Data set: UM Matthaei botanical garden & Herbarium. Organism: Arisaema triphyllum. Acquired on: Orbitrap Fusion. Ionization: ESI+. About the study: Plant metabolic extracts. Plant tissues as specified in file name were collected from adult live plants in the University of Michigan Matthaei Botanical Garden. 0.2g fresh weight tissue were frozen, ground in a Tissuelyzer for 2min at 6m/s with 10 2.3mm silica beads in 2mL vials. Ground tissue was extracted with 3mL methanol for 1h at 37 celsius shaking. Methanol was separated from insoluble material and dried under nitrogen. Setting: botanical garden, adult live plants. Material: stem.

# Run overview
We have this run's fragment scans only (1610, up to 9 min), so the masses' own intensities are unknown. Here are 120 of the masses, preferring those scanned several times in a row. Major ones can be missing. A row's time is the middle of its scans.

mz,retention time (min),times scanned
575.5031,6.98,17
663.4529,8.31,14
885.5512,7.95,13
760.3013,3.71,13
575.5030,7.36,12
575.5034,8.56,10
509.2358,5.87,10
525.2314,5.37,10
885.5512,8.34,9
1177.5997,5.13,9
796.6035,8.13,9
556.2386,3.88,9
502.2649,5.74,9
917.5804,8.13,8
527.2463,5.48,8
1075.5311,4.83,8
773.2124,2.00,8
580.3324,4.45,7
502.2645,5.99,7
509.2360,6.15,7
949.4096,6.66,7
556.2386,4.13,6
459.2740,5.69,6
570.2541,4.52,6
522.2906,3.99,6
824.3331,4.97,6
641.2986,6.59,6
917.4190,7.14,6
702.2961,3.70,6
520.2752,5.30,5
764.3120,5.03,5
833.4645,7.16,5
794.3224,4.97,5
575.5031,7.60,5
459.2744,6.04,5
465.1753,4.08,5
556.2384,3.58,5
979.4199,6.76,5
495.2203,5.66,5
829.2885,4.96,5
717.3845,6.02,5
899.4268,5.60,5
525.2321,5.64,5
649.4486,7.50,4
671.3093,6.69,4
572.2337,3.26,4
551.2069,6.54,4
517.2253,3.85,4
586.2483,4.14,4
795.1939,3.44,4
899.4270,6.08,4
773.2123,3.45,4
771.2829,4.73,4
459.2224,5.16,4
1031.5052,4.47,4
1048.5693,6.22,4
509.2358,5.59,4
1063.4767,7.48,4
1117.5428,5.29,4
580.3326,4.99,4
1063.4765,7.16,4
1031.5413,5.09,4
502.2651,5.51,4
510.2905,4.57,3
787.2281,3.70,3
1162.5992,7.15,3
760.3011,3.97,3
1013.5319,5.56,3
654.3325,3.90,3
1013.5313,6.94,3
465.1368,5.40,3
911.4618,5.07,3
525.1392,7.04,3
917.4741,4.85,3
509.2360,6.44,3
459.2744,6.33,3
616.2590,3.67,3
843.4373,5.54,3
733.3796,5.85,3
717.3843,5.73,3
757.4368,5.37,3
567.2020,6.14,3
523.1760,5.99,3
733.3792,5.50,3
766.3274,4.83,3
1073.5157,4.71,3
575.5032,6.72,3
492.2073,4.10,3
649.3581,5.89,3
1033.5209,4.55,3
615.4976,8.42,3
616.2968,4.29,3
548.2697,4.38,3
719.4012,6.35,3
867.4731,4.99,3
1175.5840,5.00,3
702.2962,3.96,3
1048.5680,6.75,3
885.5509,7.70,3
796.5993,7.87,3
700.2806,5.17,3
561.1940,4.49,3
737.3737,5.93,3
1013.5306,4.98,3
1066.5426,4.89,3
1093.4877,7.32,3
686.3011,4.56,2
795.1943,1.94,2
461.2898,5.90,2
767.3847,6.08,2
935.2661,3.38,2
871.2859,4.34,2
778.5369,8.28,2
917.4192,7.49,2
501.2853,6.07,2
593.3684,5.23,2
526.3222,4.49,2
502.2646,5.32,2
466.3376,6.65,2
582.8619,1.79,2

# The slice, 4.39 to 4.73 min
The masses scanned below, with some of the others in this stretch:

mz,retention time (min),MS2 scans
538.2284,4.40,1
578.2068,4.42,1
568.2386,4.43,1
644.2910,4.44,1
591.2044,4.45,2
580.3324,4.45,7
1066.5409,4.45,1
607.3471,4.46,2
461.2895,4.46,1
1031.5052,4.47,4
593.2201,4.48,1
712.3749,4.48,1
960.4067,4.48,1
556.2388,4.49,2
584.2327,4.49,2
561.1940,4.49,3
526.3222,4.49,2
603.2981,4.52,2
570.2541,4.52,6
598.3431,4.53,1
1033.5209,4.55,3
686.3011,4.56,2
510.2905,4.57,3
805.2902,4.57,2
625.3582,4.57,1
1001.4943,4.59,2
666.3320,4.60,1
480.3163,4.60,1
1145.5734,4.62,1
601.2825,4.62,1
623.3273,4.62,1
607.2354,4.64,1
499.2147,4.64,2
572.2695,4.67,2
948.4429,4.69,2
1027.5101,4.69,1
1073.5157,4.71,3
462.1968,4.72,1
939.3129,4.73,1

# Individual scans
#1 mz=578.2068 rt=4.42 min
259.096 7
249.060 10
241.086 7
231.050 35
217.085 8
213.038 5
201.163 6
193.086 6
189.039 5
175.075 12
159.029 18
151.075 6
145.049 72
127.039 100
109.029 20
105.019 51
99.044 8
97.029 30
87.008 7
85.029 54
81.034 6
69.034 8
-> C24H36NO15+; most likely C24H32O15 as [M+NH4]+. No structure assigned.
Fragment ions: 69.034 = C4H5O+ | 81.034 = C5H5O+ | 85.029 = C4H5O2+ | 87.008 = C3H3O3+ | 97.029 = C5H5O2+ | 99.044 = C5H7O2+ | 105.019 = C3H5O4+ | 109.029 = C6H5O2+ | 127.039 = C6H7O3+ | 145.049 = C6H9O4+ | 151.075 = C9H11O2+ | 159.029 = C6H7O5+ | 175.075 = C11H11O2+ | 189.039 = C7H9O6+ | 193.086 = C11H13O3+ | 201.163 = C15H21+ | 217.085 = C13H13O3+ | 231.050 = C9H11O7+ | 241.086 = C15H13O3+ | 249.060 = C9H13O8+ | 259.096 = C15H15O4+

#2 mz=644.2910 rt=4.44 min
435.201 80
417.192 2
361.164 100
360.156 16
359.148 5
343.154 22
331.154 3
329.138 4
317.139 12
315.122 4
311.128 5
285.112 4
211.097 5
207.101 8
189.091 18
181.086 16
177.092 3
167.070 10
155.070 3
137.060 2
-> C30H46NO14+; most likely C30H42O14 as [M+NH4]+. No structure assigned.
Chance of each structure for C30H42O14 [M+NH4]+: COc1cc(C2Oc3c(OC)cc(CCCO)cc3C2COC2OC(CO)C(O)C(O)C2O)cc(OC)c1OC(CO)CO (0.34) | something else (0.66)
Fragment ions: 167.070 = C9H11O3+ | 181.086 = C10H13O3+ | 189.091 = C12H13O2+ | 207.101 = C12H15O3+ | 211.097 = C11H15O4+ | 285.112 = C17H17O4+ | 311.128 = C19H19O4+ | 317.139 = C18H21O5+ | 343.154 = C20H23O5+ | 359.148 = C20H23O6+ | 360.156 = C20H24O6+• | 361.164 = C20H25O6+ | 435.201 = C23H31O8+

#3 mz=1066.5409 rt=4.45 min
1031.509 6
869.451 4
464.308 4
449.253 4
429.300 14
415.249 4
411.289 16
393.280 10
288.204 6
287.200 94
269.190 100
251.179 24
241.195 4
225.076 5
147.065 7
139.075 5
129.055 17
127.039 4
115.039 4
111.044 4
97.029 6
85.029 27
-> Tentatively C=C(CCC1(O)OC2CC3C4CC=C5CC(O)CC(OC6OCC(O)C(O)C6OC6OC(C)C(O)C(OC7OC(CO)C(O)C(O)C7O)C6O)C5(C)C4CCC3(C)C2C1C)COC1OC(CO)C(O)C(O)C1O or a related isomer (C50H80O23, [M+NH4]+).
Fragment ions: 85.029 = C4H5O2+ | 97.029 = C5H5O2+ | 115.039 = C5H7O3+ | 127.039 = C6H7O3+ | 129.055 = C6H9O3+ | 139.075 = C8H11O2+ | 147.065 = C6H11O4+ | 225.076 = C11H13O5+ | 251.179 = C19H23+ | 269.190 = C19H25O+ | 287.200 = C19H27O2+ | 411.289 = C27H39O3+ | 429.300 = C27H41O4+ | 449.253 = C25H37O7+ | 1031.509 = C50H79O22+ loss of H2O + NH3

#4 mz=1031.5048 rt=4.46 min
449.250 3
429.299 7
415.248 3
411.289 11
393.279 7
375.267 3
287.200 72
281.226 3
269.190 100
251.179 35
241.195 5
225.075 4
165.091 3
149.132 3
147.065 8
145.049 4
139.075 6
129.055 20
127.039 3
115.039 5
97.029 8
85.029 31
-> Comes out with scan 3, and the two masses fit one molecule, C50H80O23, as [M+NH4]+ there and [M+H-H2O]+ here. Going by this scan only: Tentatively Ruscoside, C=C(CCC1(O)OC2CC3C4CC=C5CC(OC6OCC(O)C(O)C6OC6OC(C)C(O)C(OC7OC(CO)C(O)C(O)C7O)C6O)CC(O)C5(C)C4CCC3(C)C2C1C)COC1OC(CO)C(O)C(O)C1O or a related isomer (C50H80O23, [M+H-H2O]+). Class: Steroids and steroid derivatives.
Fragment ions: 85.029 = C4H5O2+ | 97.029 = C5H5O2+ | 115.039 = C5H7O3+ | 129.055 = C6H9O3+ | 139.075 = C8H11O2+ | 145.049 = C6H9O4+ | 147.065 = C6H11O4+ | 241.195 = C18H25+ | 251.179 = C19H23+ | 269.190 = C19H25O+ | 287.200 = C19H27O2+ | 393.279 = C27H37O2+ | 411.289 = C27H39O3+ | 429.299 = C27H41O4+

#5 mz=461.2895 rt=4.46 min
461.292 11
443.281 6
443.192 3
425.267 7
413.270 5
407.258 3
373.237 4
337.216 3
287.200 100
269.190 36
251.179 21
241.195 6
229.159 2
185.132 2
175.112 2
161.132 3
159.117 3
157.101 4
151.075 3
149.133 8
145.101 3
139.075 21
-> The ion is C27H41O6+.
Fragment ions: 139.075 = C8H11O2+ | 149.133 = C11H17+ | 241.195 = C18H25+ | 251.179 = C19H23+ | 269.190 = C19H25O+ loss of C8H16O5 | 287.200 = C19H27O2+ loss of C8H14O4 | 373.237 = C23H33O4+ loss of C4H8O2 | 461.292 = C27H41O6+ precursor

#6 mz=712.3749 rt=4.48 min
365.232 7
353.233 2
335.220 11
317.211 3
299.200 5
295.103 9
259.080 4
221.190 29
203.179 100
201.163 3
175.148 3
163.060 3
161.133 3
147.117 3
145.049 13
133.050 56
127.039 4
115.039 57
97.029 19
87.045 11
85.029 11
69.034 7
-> C32H58NO16+; most likely C32H54O16 as [M+NH4]+. No structure assigned.
Fragment ions: 69.034 = C4H5O+ | 85.029 = C4H5O2+ | 87.045 = C4H7O2+ | 97.029 = C5H5O2+ | 115.039 = C5H7O3+ | 127.039 = C6H7O3+ | 133.050 = C5H9O4+ | 145.049 = C6H9O4+ | 203.179 = C15H23+ | 221.190 = C15H25O+ | 295.103 = C11H19O9+ | 299.200 = C20H27O2+ | 365.232 = C21H33O5+

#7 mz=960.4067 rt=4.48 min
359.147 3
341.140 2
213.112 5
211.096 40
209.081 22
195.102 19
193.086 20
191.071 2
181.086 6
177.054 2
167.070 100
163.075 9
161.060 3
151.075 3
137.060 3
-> Ion formula probably C44H66NO22+.
Fragment ions: 163.075 = C10H11O2+ | 167.070 = C9H11O3+ | 181.086 = C10H13O3+ | 193.086 = C11H13O3+ | 195.102 = C11H15O3+ | 209.081 = C11H13O4+ | 211.096 = C11H15O4+ | 213.112 = C11H17O4+

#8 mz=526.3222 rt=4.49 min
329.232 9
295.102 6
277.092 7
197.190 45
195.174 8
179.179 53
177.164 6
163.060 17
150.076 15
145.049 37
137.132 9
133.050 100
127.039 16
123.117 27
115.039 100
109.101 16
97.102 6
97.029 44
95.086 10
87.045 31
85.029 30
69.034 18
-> Tentatively CC(O)CCC1C(C)CC(OC2OC(COC3OCC(O)(CO)C3O)C(O)C(O)C2O)CC1(C)C or a related isomer (C24H44O11, [M+NH4]+).
Fragment ions: 69.034 = C4H5O+ | 85.029 = C4H5O2+ | 87.045 = C4H7O2+ | 95.086 = C7H11+ | 97.029 = C5H5O2+ | 97.102 = C7H13+ | 109.101 = C8H13+ | 115.039 = C5H7O3+ | 123.117 = C9H15+ | 127.039 = C6H7O3+ | 133.050 = C5H9O4+ | 137.132 = C10H17+ | 145.049 = C6H9O4+ | 150.076 = C5H12NO4+ | 163.060 = C6H11O5+ | 177.164 = C13H21+ | 179.179 = C13H23+ | 195.174 = C13H23O+ | 197.190 = C13H25O+ | 277.092 = C11H17O8+ | 295.102 = C11H19O9+ | 329.232 = C18H33O5+ loss of C6H15NO6

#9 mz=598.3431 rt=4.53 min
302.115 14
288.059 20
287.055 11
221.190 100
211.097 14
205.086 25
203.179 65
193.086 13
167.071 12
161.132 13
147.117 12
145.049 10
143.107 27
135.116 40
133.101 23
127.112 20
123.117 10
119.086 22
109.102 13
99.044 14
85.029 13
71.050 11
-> C27H52NO13+; most likely C27H48O13 as [M+NH4]+. No structure assigned.
Fragment ions: 71.050 = C4H7O+ | 85.029 = C4H5O2+ | 99.044 = C5H7O2+ | 109.102 = C8H13+ | 119.086 = C9H11+ | 123.117 = C9H15+ | 127.112 = C8H15O+ | 133.101 = C10H13+ | 135.116 = C10H15+ | 143.107 = C8H15O2+ | 145.049 = C6H9O4+ | 147.117 = C11H15+ | 161.132 = C12H17+ | 167.071 = C9H11O3+ | 193.086 = C11H13O3+ | 203.179 = C15H23+ | 205.086 = C12H13O3+ | 211.097 = C11H15O4+ | 221.190 = C15H25O+ | 287.055 = C15H11O6+ | 302.115 = C17H18O5+•

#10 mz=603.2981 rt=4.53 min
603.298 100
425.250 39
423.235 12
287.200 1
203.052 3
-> Elutes with scan 9, and the two masses fit one molecule, C27H48O13, as [M+NH4]+ there and [M+Na]+ here. The ion is then C27H48NaO13+.
Chance of each structure for C27H48O13 [M+Na]+: C=CC(C)(CCC=C(C)CCC(OC1OC(CO)C(O)C(O)C1O)C(C)(C)O)OC1OC(CO)C(O)C(O)C1O (in silico) (0.13) | C=CC(C)(CCC=C(C)CCC(O)C(C)(C)OC1OC(CO)C(O)C(O)C1O)OC1OC(CO)C(O)C(O)C1O (in silico) (0.05) | something else (0.82)
Fragment ions: 203.052 = C6H12NaO6+ | 423.235 = C21H36NaO7+ loss of C6H12O6 | 425.250 = C21H38NaO7+ loss of C6H10O6 | 603.298 = C27H48NaO13+ precursor

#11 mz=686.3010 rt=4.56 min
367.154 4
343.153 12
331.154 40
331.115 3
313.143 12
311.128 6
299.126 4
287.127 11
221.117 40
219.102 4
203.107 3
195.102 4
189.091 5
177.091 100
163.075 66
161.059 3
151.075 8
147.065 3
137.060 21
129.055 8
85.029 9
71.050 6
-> C32H48NO15+; most likely C32H44O15 as [M+NH4]+. No structure assigned.
Chance of each structure for C32H44O15 [M+NH4]+: COc1cc(C2Oc3c(OC)cc(CCCO)cc3C2COC2OC(COC3OC(C)C(O)C(O)C3O)C(O)C(O)C2O)ccc1O (0.18) | COc1cc(C2Oc3c(OC)cc(CCCOC4OC(CO)C(O)C(O)C4O)cc3C2COC2OC(C)C(O)C(O)C2O)ccc1O (0.14) | COc1cc(C2Oc3c(OC)cc(CCCO)cc3C2COC2OC(CO)C(O)C(O)C2O)ccc1OC1OC(C)C(O)C(O)C1O (in silico) (0.06) | something else (0.62)
Fragment ions: 71.050 = C4H7O+ | 85.029 = C4H5O2+ | 129.055 = C6H9O3+ | 137.060 = C8H9O2+ | 151.075 = C9H11O2+ | 163.075 = C10H11O2+ | 177.091 = C11H13O2+ | 189.091 = C12H13O2+ | 221.117 = C13H17O3+ | 287.127 = C17H19O4+ | 311.128 = C19H19O4+ | 313.143 = C19H21O4+ | 331.154 = C19H23O5+ | 343.153 = C20H23O5+ | 367.154 = C22H23O5+

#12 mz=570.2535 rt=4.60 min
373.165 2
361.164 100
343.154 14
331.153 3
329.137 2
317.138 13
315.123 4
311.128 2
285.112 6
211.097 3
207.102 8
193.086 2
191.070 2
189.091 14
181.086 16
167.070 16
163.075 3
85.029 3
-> Tentatively COc1cc(C2Oc3c(OC)cc(CCCO)cc3C2COC2OC(CO)C(O)C(O)C2O)cc(OC)c1O or a related isomer (C27H36O12, [M+NH4]+).
Fragment ions: 167.070 = C9H11O3+ | 181.086 = C10H13O3+ | 189.091 = C12H13O2+ | 207.102 = C12H15O3+ | 285.112 = C17H17O4+ | 317.138 = C18H21O5+ | 343.154 = C20H23O5+ | 361.164 = C20H25O6+

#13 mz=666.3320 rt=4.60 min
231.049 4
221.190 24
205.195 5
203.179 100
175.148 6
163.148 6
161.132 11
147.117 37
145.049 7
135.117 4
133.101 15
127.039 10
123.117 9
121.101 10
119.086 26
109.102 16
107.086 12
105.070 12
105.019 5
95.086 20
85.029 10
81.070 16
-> C30H52NO15+; most likely C30H48O15 as [M+NH4]+. No structure assigned.
Fragment ions: 81.070 = C6H9+ | 85.029 = C4H5O2+ | 95.086 = C7H11+ | 105.019 = C3H5O4+ | 105.070 = C8H9+ | 107.086 = C8H11+ | 109.102 = C8H13+ | 119.086 = C9H11+ | 121.101 = C9H13+ | 123.117 = C9H15+ | 127.039 = C6H7O3+ | 133.101 = C10H13+ | 135.117 = C10H15+ | 145.049 = C6H9O4+ | 147.117 = C11H15+ | 161.132 = C12H17+ | 163.148 = C12H19+ | 175.148 = C13H19+ | 203.179 = C15H23+ | 205.195 = C15H25+ | 221.190 = C15H25O+ | 231.049 = C9H11O7+

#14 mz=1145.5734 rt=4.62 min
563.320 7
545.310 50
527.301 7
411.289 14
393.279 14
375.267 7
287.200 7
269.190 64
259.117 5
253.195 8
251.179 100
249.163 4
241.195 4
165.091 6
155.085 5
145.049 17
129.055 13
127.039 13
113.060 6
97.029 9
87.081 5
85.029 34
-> The ion is C56H89O24+.
Fragment ions: 85.029 = C4H5O2+ | 87.081 = C5H11O+ | 97.029 = C5H5O2+ | 113.060 = C6H9O2+ | 127.039 = C6H7O3+ | 129.055 = C6H9O3+ | 145.049 = C6H9O4+ | 155.085 = C12H11+ | 165.091 = C10H13O2+ | 241.195 = C18H25+ | 249.163 = C19H21+ | 251.179 = C19H23+ | 253.195 = C19H25+ | 259.117 = C12H19O6+ | 269.190 = C19H25O+ | 287.200 = C19H27O2+ | 393.279 = C27H37O2+ | 411.289 = C27H39O3+

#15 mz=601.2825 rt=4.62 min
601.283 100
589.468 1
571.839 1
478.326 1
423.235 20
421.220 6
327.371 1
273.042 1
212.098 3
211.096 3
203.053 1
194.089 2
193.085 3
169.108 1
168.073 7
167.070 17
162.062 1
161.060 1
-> C27H46NaO13+; most likely C27H46O13 as [M+Na]+. No structure assigned. A better scan would help confirm this.
Fragment ions: 161.060 = C10H9O2+ | 167.070 = C9H11O3+ | 193.085 = C11H13O3+ | 203.053 = C6H12NaO6+ | 211.096 = C11H15O4+ | 421.220 = C21H34NaO7+ loss of C6H12O6 | 423.235 = C21H36NaO7+ loss of C6H10O6 | 601.283 = C27H46NaO13+ precursor

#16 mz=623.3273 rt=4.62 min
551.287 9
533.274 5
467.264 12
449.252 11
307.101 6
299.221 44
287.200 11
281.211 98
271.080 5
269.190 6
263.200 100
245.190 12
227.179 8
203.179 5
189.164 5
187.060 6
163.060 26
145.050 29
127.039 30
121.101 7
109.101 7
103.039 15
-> C29H51O14+; most likely C29H50O14 as [M+H]+. No structure assigned.
Fragment ions: 103.039 = C4H7O3+ | 109.101 = C8H13+ | 121.101 = C9H13+ | 127.039 = C6H7O3+ | 145.050 = C6H9O4+ | 163.060 = C6H11O5+ | 187.060 = C8H11O5+ | 189.164 = C14H21+ | 203.179 = C15H23+ | 227.179 = C17H23+ | 245.190 = C17H25O+ | 263.200 = C17H27O2+ | 269.190 = C19H25O+ | 281.211 = C17H29O3+ | 287.200 = C19H27O2+ | 299.221 = C17H31O4+ | 533.274 = C29H41O9+

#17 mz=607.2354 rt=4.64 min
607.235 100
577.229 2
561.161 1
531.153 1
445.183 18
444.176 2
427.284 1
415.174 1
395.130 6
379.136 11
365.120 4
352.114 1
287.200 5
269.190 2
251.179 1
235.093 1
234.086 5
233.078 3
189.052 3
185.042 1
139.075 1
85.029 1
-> Tentatively COc1cc(CCCO)cc(OC)c1OC(CO)Cc1cc(OC)c(OC2OC(CO)C(O)C(O)C2O)c(OC)c1 or a related isomer (C28H40O13, [M+Na]+). Class: Lignan glycosides.
Fragment ions: 85.029 = C4H5O2+ | 139.075 = C8H11O2+ | 185.042 = C6H10NaO5+ | 189.052 = C9H10NaO3+ | 233.078 = C11H14NaO4+ | 234.086 = C11H15NaO4+• | 251.179 = C19H23+ | 269.190 = C19H25O+ | 287.200 = C19H27O2+ | 365.120 = C16H22NaO8+ | 379.136 = C17H24NaO8+ | 395.130 = C17H24NaO9+ | 415.174 = C23H27O7+ | 445.183 = C22H30NaO8+ loss of C6H10O5 | 607.235 = C28H40NaO13+ precursor

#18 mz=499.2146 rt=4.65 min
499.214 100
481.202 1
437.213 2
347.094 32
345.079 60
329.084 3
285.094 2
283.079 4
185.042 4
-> C22H36NaO11+; most likely C22H36O11 as [M+Na]+. No structure assigned.
Chance of each structure for C22H36O11 [M+Na]+: C=CC(C)(CCC=C(C)CO)OC1OC(COC(=O)CC(C)(O)CC(=O)O)C(O)C(O)C1O (in silico) (0.14) | something else (0.86)
Fragment ions: 185.042 = C6H10NaO5+ | 283.079 = C11H16NaO7+ | 329.084 = C12H18NaO9+ loss of C10H18O2 | 345.079 = C12H18NaO10+ loss of C10H18O | 347.094 = C12H20NaO10+ loss of C10H16O | 499.214 = C22H36NaO11+ precursor

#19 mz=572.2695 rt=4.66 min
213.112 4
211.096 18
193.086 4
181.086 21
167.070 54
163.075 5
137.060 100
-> C27H42NO12+; most likely C27H38O12 as [M+NH4]+. No structure assigned.
Fragment ions: 137.060 = C8H9O2+ | 163.075 = C10H11O2+ | 167.070 = C9H11O3+ | 181.086 = C10H13O3+ | 211.096 = C11H15O4+

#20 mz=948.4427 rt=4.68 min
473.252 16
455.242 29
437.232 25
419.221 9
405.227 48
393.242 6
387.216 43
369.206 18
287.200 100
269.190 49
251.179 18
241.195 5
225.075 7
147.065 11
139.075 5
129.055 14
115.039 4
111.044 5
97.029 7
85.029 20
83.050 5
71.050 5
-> C44H70NO21+; most likely C44H66O21 as [M+NH4]+. No structure assigned.
Fragment ions: 71.050 = C4H7O+ | 83.050 = C5H7O+ | 85.029 = C4H5O2+ | 97.029 = C5H5O2+ | 111.044 = C6H7O2+ | 115.039 = C5H7O3+ | 129.055 = C6H9O3+ | 139.075 = C8H11O2+ | 147.065 = C6H11O4+ | 225.075 = C11H13O5+ | 241.195 = C18H25+ | 251.179 = C19H23+ | 269.190 = C19H25O+ | 287.200 = C19H27O2+ | 369.206 = C23H29O4+ | 387.216 = C23H31O5+ | 393.242 = C26H33O3+ | 405.227 = C23H33O6+ | 419.221 = C27H31O4+ | 437.232 = C27H33O5+ | 455.242 = C27H35O6+ | 473.252 = C27H37O7+

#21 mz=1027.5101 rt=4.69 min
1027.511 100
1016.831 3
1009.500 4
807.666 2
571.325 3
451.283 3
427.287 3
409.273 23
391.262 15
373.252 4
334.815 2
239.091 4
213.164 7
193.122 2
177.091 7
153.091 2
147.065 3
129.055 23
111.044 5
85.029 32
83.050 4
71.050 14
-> C51H79O21+; most likely C51H78O21 as [M+H]+. No structure assigned.
Fragment ions: 71.050 = C4H7O+ | 83.050 = C5H7O+ | 85.029 = C4H5O2+ | 111.044 = C6H7O2+ | 129.055 = C6H9O3+ | 147.065 = C6H11O4+ | 153.091 = C9H13O2+ | 177.091 = C11H13O2+ | 193.122 = C12H17O2+ | 213.164 = C16H21+ | 239.091 = C12H15O5+ | 373.252 = C27H33O+ | 409.273 = C27H37O3+ | 451.283 = C29H39O4+ | 571.325 = C33H47O8+ | 1009.500 = C51H77O20+ loss of H2O | 1027.511 = C51H79O21+ precursor

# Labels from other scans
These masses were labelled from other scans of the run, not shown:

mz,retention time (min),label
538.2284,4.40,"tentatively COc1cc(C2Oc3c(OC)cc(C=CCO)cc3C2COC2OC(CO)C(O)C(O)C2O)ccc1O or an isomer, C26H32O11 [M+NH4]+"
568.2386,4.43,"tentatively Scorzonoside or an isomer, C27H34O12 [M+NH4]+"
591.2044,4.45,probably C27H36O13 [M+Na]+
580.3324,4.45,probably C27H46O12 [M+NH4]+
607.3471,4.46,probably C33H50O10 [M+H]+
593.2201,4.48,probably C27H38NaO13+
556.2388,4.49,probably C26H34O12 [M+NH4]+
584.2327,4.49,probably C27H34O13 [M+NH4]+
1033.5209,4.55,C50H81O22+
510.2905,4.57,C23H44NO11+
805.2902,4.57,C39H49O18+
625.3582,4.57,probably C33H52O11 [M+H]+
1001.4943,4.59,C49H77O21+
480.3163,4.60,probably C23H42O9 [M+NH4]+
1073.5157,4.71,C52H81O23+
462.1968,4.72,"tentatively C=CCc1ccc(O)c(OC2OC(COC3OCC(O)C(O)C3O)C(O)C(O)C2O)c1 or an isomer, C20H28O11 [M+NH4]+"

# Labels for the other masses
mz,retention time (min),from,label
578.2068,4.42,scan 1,probably C24H32O15 [M+NH4]+
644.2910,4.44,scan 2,probably C30H42O14 [M+NH4]+
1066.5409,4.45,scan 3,"tentatively C=C(CCC1(O)OC2CC3C4CC=C5CC(O)CC(OC6OCC(O)C(O)C6OC6OC(C)C(O)C(OC7OC(CO)C(O)C(O)C7O)C6O)C5(C)C4CCC3(C)C2C1C)COC1OC(CO)C(O)C(O)C1O or an isomer, C50H80O23 [M+NH4]+"
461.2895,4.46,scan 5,C27H41O6+
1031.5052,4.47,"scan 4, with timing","tentatively Ruscoside or an isomer, C50H80O23 [M+H-H2O]+, though it may just be [M+H-H2O]+ of the molecule that gives 1066.5409 (C50H80O23)"
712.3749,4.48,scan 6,probably C32H54O16 [M+NH4]+
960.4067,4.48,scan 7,tentatively C44H66NO22+
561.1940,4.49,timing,probably [M+Na]+ of the molecule that gives 556.2388 (C26H34O12)
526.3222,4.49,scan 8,"tentatively CC(O)CCC1C(C)CC(OC2OC(COC3OCC(O)(CO)C3O)C(O)C(O)C2O)CC1(C)C or an isomer, C24H44O11 [M+NH4]+"
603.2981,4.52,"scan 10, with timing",probably [M+Na]+ of the molecule that gives 598.3431 (C27H48O13)
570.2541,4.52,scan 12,"tentatively COc1cc(C2Oc3c(OC)cc(CCCO)cc3C2COC2OC(CO)C(O)C(O)C2O)cc(OC)c1O or an isomer, C27H36O12 [M+NH4]+"
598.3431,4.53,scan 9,probably C27H48O13 [M+NH4]+
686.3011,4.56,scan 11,probably C32H44O15 [M+NH4]+
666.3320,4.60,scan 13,probably C30H48O15 [M+NH4]+
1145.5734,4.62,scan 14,C56H89O24+
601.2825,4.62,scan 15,probably C27H46O13 [M+Na]+
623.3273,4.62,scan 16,probably C29H50O14 [M+H]+
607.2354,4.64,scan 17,"tentatively COc1cc(CCCO)cc(OC)c1OC(CO)Cc1cc(OC)c(OC2OC(CO)C(O)C(O)C2O)c(OC)c1 or an isomer, C28H40O13 [M+Na]+"
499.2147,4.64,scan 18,probably C22H36O11 [M+Na]+
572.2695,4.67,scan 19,probably C27H38O12 [M+NH4]+
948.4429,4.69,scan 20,probably C44H66O21 [M+NH4]+
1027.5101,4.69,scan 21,probably C51H78O21 [M+H]+
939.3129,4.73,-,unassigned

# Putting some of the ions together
- At 4.49 min, 2 masses probably come from one molecule, C26H34O12: 556.2388 [M+NH4]+ and 561.1940 [M+Na]+.
- At 4.53 min, 2 masses probably come from one molecule, C27H48O13: 598.3431 [M+NH4]+ and 603.2981 [M+Na]+.